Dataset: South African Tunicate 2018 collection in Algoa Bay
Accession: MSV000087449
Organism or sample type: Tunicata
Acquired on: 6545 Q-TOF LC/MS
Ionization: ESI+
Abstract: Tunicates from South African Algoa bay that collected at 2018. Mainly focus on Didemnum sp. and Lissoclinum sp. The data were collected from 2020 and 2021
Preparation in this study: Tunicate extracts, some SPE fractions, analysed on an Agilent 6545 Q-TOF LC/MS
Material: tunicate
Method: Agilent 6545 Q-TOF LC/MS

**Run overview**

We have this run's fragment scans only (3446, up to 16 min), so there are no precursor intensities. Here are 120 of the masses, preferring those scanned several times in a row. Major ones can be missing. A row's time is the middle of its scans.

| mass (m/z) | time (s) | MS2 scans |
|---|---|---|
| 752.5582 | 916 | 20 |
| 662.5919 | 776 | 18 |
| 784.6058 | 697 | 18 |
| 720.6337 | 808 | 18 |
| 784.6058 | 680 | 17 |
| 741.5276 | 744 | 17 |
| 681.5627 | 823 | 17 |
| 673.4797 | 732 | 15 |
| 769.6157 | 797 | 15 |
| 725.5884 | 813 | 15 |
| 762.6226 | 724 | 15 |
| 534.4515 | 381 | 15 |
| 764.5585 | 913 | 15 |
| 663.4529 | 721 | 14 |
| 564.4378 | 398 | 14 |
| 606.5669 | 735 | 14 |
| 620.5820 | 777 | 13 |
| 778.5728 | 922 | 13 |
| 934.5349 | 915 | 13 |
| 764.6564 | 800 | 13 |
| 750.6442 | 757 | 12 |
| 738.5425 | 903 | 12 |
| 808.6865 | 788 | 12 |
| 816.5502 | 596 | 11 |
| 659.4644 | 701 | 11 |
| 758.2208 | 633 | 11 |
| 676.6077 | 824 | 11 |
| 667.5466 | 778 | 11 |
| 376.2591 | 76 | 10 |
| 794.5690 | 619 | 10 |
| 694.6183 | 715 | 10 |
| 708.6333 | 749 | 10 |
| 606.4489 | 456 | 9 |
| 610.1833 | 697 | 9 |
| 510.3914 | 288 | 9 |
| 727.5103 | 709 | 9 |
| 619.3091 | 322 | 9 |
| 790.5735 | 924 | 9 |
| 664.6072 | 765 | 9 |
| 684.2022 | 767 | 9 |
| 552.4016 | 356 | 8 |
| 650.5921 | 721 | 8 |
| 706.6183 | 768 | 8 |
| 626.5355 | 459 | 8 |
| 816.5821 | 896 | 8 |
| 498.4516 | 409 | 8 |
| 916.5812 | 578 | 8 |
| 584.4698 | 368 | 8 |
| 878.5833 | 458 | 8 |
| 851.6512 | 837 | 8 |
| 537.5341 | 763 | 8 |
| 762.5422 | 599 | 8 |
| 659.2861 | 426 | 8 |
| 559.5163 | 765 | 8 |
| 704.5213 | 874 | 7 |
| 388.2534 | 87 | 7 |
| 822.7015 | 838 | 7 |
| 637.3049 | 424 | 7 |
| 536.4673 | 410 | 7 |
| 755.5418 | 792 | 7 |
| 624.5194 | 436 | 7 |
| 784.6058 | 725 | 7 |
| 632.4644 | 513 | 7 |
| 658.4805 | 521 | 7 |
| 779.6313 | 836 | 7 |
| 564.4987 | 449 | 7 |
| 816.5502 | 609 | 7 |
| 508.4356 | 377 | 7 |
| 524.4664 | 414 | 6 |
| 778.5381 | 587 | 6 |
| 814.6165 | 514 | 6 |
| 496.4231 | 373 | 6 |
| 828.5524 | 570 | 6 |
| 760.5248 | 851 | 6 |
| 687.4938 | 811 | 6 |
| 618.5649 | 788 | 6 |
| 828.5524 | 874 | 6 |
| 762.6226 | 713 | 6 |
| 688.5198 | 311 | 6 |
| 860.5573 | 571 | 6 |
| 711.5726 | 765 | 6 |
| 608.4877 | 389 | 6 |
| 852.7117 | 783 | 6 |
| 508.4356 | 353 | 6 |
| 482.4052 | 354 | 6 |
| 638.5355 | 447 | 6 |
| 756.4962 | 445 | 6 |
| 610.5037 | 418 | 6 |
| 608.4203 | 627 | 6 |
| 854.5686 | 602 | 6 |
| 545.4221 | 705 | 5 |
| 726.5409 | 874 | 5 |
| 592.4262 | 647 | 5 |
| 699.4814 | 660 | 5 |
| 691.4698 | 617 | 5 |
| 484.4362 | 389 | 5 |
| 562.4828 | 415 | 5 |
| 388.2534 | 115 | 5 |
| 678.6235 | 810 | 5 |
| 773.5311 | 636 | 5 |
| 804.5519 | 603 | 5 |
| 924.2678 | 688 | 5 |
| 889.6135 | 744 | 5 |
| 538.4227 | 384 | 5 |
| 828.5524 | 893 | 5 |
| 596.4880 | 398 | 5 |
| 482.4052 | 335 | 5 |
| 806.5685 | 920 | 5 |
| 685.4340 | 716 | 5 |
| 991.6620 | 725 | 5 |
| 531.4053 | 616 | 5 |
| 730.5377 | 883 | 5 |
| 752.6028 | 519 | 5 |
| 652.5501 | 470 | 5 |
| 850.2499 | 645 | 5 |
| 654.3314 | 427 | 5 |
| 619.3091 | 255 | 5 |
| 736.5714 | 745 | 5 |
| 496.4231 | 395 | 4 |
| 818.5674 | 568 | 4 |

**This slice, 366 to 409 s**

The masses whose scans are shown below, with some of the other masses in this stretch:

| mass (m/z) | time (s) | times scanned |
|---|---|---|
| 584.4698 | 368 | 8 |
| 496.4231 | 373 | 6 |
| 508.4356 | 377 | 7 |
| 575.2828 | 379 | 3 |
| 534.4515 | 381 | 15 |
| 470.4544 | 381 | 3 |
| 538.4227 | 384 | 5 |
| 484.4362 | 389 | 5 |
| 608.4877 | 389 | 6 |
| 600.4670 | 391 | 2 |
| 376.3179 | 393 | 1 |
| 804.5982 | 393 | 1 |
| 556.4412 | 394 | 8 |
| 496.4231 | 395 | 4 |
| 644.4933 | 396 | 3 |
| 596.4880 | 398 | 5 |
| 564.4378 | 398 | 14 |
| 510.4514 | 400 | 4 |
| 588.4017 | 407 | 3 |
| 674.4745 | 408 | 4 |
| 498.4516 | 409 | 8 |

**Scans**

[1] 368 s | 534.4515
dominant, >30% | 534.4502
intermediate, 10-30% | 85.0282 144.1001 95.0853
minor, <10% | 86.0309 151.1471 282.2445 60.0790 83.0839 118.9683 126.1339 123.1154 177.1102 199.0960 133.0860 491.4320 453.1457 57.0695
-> Probably CAR 26:3, C33H60NO4, as [M]+.

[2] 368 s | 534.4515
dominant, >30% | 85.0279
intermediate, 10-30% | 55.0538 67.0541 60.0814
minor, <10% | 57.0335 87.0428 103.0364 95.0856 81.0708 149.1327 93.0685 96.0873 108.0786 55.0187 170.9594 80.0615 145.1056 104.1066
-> Ion C33H60NO4+, likely [M]+ of C33H60NO4; structure open. Estimated probability 0.89. Class: Fatty Acyls.
Peaks:
  m/z 149.1327 C11H17+
  m/z 95.0856 C7H11+
  m/z 85.0279 C4H5O2+
  m/z 81.0708 C6H9+
  m/z 67.0541 C5H7+
  m/z 60.0814 C3H10N+
  m/z 57.0335 C3H5O+
  m/z 55.0538 C4H7+
  m/z 55.0187 C3H3O+

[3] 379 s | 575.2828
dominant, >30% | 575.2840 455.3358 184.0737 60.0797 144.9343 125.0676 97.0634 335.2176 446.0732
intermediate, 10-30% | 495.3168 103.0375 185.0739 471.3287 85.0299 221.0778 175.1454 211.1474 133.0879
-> Losses from the precursor: HPO3 to 495.3168. No confident formula. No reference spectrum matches.

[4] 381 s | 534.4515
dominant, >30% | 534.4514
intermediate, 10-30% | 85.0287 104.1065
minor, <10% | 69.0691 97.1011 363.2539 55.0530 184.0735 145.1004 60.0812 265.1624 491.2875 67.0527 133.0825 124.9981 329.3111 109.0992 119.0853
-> A weak lead: CAR 26:3, C33H60NO4, [M]+. Estimated probability 0.64.
Peaks:
  m/z 534.4514 precursor
  m/z 363.2539 C22H35O4+
  m/z 145.1004 C11H13+
  m/z 119.0853 C9H11+
  m/z 104.1065 C5H14NO+
  m/z 97.1011 C7H13+
  m/z 85.0287 C4H5O2+
  m/z 69.0691 C5H9+
  m/z 60.0812 C3H10N+

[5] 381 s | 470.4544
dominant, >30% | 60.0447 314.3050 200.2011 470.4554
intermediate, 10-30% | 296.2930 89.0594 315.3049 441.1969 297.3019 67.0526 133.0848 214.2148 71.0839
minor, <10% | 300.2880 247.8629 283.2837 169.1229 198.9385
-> Small ions: 169.1229 C10H17O2+, 89.0594 C4H9O2+, 60.0447 C2H6NO+. No confident formula. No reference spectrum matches.

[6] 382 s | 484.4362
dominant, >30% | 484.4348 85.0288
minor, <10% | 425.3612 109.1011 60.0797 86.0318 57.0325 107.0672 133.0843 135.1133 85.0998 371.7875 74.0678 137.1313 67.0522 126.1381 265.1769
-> acylcarnitine; CAR 22:0; C29H57NO4; [M+H]+. The spectrum gives chain length, not branching or attachment site.
Peaks:
  m/z 484.4348 precursor
  m/z 425.3612 C26H49O4+
  m/z 109.1011 C8H13+
  m/z 85.0288 C4H5O2+
  m/z 57.0325 C3H5O+

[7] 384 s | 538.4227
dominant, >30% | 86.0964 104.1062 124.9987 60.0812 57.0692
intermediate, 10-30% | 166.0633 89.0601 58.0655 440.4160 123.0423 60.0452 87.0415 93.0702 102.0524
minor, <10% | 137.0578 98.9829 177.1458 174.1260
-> Ion C28H61NO6P+, likely [M+H]+ of C28H60NO6P; structure open. Estimated probability 0.91. Class: Glycerophospholipids.
Peaks:
  m/z 166.0633 C5H13NO3P+
  m/z 104.1062 C5H14NO+
  m/z 93.0702 C7H9+
  m/z 86.0964 C5H12N+
  m/z 60.0812 C3H10N+
  m/z 60.0452 C2H6NO+
  m/z 58.0655 C3H8N+
  m/z 57.0692 C4H9+

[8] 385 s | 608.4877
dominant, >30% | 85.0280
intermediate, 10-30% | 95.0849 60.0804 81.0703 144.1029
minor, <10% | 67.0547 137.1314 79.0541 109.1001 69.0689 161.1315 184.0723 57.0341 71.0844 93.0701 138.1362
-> Tentative composition C36H66NO6+. Estimated probability 0.71.
Peaks:
  m/z 161.1315 C12H17+
  m/z 137.1314 C10H17+
  m/z 95.0849 C7H11+
  m/z 85.0280 C4H5O2+
  m/z 81.0703 C6H9+
  m/z 79.0541 C6H7+
  m/z 69.0689 C5H9+
  m/z 67.0547 C5H7+
  m/z 57.0341 C3H5O+

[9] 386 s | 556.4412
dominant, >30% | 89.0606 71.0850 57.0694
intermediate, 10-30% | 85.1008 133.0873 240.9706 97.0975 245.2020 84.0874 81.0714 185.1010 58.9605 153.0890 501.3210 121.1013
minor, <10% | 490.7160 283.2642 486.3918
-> Ion C28H62NO9+, likely [M+NH4]+ of C28H58O9; structure open. Estimated probability 0.95. Class: Organooxygen compounds.
Peaks:
  m/z 283.2642 C18H35O2+
  m/z 121.1013 C9H13+
  m/z 89.0606 C4H9O2+
  m/z 85.1008 C6H13+
  m/z 71.0850 C5H11+
  m/z 57.0694 C4H9+
Chance of each structure for C28H58O9 [M+NH4]+:
  Octaethylene glycol monododecyl ether, CCCCCCCCCCCCOCCOCCOCCOCCOCCOCCOCCOCCO, p=50%
  CCCCCCOCCOCCOCCOCCOCCOCCOCCOCCOCCCCCC, p=3%
  none of these, p=47%

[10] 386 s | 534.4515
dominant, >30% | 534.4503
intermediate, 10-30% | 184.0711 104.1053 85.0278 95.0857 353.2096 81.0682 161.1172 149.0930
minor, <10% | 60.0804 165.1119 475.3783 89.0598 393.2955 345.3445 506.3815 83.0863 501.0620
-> CAR 26:3, C33H59NO4, [M+H]+; acylcarnitine by its class-specific fragments. Double-bond position and branching are not determined.
Peaks:
  m/z 534.4503 precursor
  m/z 475.3783 C30H51O4+
  m/z 165.1119 C7H17O4+
  m/z 161.1172 C8H17O3+
  m/z 95.0857 C7H11+
  m/z 85.0278 C4H5O2+
  m/z 83.0863 C6H11+
  m/z 60.0804 C3H10N+

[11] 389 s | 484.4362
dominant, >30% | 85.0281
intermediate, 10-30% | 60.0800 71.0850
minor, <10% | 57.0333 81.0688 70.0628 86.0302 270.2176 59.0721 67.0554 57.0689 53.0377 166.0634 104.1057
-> The ion is C29H58NO4+. Estimated probability 1.00. Class: Fatty Acyls.
Peaks:
  m/z 85.0281 C4H5O2+
  m/z 81.0688 C6H9+
  m/z 71.0850 C5H11+
  m/z 60.0800 C3H10N+
  m/z 57.0689 C4H9+
  m/z 57.0333 C3H5O+
  m/z 53.0377 C4H5+

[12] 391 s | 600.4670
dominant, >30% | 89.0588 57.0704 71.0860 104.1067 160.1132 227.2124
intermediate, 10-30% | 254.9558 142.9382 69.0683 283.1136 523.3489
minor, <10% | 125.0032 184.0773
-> The ion is C30H66NO10+. Estimated probability 1.00. Class: Organooxygen compounds.
Peaks:
  m/z 89.0588 C4H9O2+
  m/z 71.0860 C5H11+
  m/z 57.0704 C4H9+

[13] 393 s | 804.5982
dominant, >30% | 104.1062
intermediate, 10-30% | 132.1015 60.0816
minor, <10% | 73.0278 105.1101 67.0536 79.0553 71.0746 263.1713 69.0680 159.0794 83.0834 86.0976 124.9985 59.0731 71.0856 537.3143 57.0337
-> Tentative composition C43H84N2O9P+.

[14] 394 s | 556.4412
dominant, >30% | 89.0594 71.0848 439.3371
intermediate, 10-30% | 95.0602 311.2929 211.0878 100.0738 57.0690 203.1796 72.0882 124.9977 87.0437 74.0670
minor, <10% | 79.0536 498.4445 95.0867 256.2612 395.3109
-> Ion C28H62NO9+, likely [M+NH4]+ of C28H58O9; structure open. Estimated probability 1.00. Class: Organooxygen compounds.
Peaks:
  m/z 203.1796 C15H23+
  m/z 89.0594 C4H9O2+
  m/z 87.0437 C4H7O2+
  m/z 79.0536 C6H7+
  m/z 71.0848 C5H11+
  m/z 57.0690 C4H9+
Chance of each structure for C28H58O9 [M+NH4]+:
  Octaethylene glycol monododecyl ether, CCCCCCCCCCCCOCCOCCOCCOCCOCCOCCOCCOCCO, p=50%
  CCCCCCCOCCOCCOCCOCCOCCOCCOCCOCCOCCCCC, p=11%
  CCCCCCOCCOCCOCCOCCOCCOCCOCCOCCOCCCCCC, p=6%
  none of these, p=33%

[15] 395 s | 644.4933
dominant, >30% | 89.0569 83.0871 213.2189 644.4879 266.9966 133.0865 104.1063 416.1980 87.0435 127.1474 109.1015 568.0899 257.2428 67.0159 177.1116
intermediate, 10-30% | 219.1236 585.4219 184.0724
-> Losses from the precursor: C3H9N to 585.4219. Small ions: 133.0865 C6H13O3+, 127.1474 C9H19+, 109.1015 C8H13+, 104.1063 C5H14NO+, 87.0435 C4H7O2+. No confident formula. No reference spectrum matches.

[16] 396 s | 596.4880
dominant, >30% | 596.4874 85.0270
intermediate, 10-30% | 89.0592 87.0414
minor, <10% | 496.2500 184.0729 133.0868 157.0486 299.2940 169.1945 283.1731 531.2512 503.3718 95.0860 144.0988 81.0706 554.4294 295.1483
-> Tentative composition C35H66NO6+.

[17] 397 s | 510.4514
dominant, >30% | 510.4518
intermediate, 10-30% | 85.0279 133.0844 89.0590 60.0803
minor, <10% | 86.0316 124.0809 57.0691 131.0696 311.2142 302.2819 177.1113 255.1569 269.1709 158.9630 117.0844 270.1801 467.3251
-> Tentative composition C31H60NO4+. Estimated probability 0.81. Class: Fatty Acyls.
Peaks:
  m/z 510.4518 precursor
  m/z 131.0696 C6H11O3+
  m/z 85.0279 C4H5O2+
  m/z 60.0803 C3H10N+
  m/z 57.0691 C4H9+

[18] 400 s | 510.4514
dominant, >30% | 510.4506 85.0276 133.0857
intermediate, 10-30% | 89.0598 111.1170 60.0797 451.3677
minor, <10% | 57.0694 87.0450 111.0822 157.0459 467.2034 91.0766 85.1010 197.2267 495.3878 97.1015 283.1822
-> The ion is C31H60NO4+. Estimated probability 0.90. Class: Fatty Acyls.
Peaks:
  m/z 510.4506 precursor
  m/z 197.2267 C14H29+
  m/z 111.1170 C8H15+
  m/z 97.1015 C7H13+
  m/z 87.0450 C4H7O2+
  m/z 85.1010 C6H13+
  m/z 85.0276 C4H5O2+
  m/z 57.0694 C4H9+

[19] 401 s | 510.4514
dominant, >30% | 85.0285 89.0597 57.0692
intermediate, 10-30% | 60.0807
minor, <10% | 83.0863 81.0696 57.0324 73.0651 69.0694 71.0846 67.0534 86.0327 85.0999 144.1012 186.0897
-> The ion is C31H60NO4+. Estimated probability 0.98. Class: Fatty Acyls.
Peaks:
  m/z 85.0285 C4H5O2+
  m/z 83.0863 C6H11+
  m/z 81.0696 C6H9+
  m/z 73.0651 C4H9O+
  m/z 71.0846 C5H11+
  m/z 69.0694 C5H9+
  m/z 67.0534 C5H7+
  m/z 60.0807 C3H10N+
  m/z 57.0692 C4H9+

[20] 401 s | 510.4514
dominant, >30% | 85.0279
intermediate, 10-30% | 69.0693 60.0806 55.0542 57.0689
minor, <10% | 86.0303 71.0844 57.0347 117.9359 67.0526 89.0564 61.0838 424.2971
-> The ion is C31H60NO4+. Estimated probability 0.98. Class: Fatty Acyls.
Peaks:
  m/z 85.0279 C4H5O2+
  m/z 69.0693 C5H9+
  m/z 60.0806 C3H10N+
  m/z 57.0689 C4H9+
  m/z 55.0542 C4H7+

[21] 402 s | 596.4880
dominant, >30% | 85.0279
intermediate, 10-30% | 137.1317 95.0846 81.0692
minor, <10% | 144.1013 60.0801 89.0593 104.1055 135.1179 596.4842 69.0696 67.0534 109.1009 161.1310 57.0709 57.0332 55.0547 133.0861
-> Small ions: 137.1317 C10H17+, 95.0846 C7H11+, 89.0593 C4H9O2+, 85.0279 C4H5O2+, 81.0692 C6H9+, 60.0801 C3H10N+. No confident formula. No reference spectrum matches.

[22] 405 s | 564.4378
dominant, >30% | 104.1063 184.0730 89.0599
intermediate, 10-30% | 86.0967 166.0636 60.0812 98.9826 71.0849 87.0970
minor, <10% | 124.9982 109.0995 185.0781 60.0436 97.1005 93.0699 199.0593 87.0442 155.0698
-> Probably LPC O-22:1, C30H62NO6P, as [M+H]+. Estimated probability 0.74.
Peaks:
  m/z 166.0636 C5H13NO3P+
  m/z 155.0698 C8H11O3+
  m/z 104.1063 C5H14NO+
  m/z 97.1005 C7H13+
  m/z 93.0699 C7H9+
  m/z 87.0442 C4H7O2+
  m/z 86.0967 C5H12N+
  m/z 71.0849 C5H11+
  m/z 60.0812 C3H10N+
  m/z 60.0436 C2H6NO+

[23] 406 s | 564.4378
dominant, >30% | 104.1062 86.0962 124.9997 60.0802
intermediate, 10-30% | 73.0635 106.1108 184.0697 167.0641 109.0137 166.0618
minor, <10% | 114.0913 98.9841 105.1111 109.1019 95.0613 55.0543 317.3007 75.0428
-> Ion C30H63NO6P+, likely [M+H]+ of C30H62NO6P; structure open. Estimated probability 0.88. Class: Glycerophospholipids.
Peaks:
  m/z 166.0618 C5H13NO3P+
  m/z 124.9997 C2H6O4P+
  m/z 114.0913 C6H12NO+
  m/z 109.1019 C8H13+
  m/z 104.1062 C5H14NO+
  m/z 98.9841 H4O4P+
  m/z 86.0962 C5H12N+
  m/z 60.0802 C3H10N+
  m/z 55.0543 C4H7+

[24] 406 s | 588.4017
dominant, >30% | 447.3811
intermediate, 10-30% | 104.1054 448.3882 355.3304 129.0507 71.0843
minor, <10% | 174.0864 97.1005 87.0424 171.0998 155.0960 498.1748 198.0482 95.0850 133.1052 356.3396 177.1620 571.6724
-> Tentative composition C31H59NO7P+. A better scan would help confirm this. Estimated probability 0.82.
Peaks:
  m/z 447.3811 C29H51O3+
  m/z 97.1005 C7H13+
  m/z 95.0850 C7H11+

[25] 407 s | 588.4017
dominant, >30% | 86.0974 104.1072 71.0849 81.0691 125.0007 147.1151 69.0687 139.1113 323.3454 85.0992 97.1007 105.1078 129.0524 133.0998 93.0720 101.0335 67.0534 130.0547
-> [M+H]+ of LPC 23:3, C31H58NO7P (rule-based lipid annotation).
Peaks:
  m/z 139.1113 C9H15O+
  m/z 125.0007 C2H6O4P+
  m/z 104.1072 C5H14NO+
  m/z 97.1007 C7H13+
  m/z 81.0691 C6H9+
  m/z 71.0849 C5H11+
  m/z 67.0534 C5H7+

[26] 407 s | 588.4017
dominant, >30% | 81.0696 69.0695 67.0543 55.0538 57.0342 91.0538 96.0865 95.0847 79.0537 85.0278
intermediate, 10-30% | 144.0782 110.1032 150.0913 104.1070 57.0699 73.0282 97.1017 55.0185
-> A weak lead: LPE 26:3, C31H58NO7P, [M+H]+. A better scan would help confirm this. Estimated probability 0.69.
Peaks:
  m/z 150.0913 C9H12NO+
  m/z 104.1070 C5H14NO+
  m/z 97.1017 C7H13+
  m/z 95.0847 C7H11+
  m/z 91.0538 C7H7+
  m/z 85.0278 C4H5O2+
  m/z 81.0696 C6H9+
  m/z 79.0537 C6H7+
  m/z 73.0282 C3H5O2+
  m/z 69.0695 C5H9+
  m/z 67.0543 C5H7+
  m/z 57.0699 C4H9+
  m/z 57.0342 C3H5O+
  m/z 55.0538 C4H7+
  m/z 55.0185 C3H3O+

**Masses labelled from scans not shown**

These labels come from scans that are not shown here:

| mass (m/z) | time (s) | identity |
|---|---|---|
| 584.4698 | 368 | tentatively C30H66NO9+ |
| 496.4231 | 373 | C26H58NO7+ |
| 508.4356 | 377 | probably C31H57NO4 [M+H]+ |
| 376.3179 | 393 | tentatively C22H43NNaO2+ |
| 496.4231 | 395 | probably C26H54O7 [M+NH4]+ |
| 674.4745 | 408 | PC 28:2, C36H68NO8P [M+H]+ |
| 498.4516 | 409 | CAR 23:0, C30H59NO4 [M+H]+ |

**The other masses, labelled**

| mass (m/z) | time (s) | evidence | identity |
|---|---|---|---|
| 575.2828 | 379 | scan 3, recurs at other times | unknown (perhaps background, or a peak's tail) |
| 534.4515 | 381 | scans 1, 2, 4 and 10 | likely CAR 26:3, C33H60NO4 [M]+ |
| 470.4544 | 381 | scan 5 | unknown |
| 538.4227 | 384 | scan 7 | probably C28H60NO6P [M+H]+ |
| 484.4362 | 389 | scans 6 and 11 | CAR 22:0, C29H57NO4 [M+H]+ |
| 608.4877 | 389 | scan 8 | tentatively C36H66NO6+ |
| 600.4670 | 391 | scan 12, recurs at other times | C30H66NO10+ (perhaps background, or a peak's tail) |
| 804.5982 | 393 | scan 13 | perhaps an isotope peak of C43H84N2O9P+ |
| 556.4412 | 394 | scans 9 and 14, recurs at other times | probably C28H58O9 [M+NH4]+ (perhaps background, or a peak's tail) |
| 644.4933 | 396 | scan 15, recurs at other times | unknown (perhaps background, or a peak's tail) |
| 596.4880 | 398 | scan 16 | tentatively C35H66NO6+ |
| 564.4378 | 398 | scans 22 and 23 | likely LPC O-22:1, C30H62NO6P [M+H]+ |
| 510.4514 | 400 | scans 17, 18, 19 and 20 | tentatively C31H60NO4+ |
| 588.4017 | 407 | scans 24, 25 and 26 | LPC 23:3, C31H58NO7P [M+H]+ |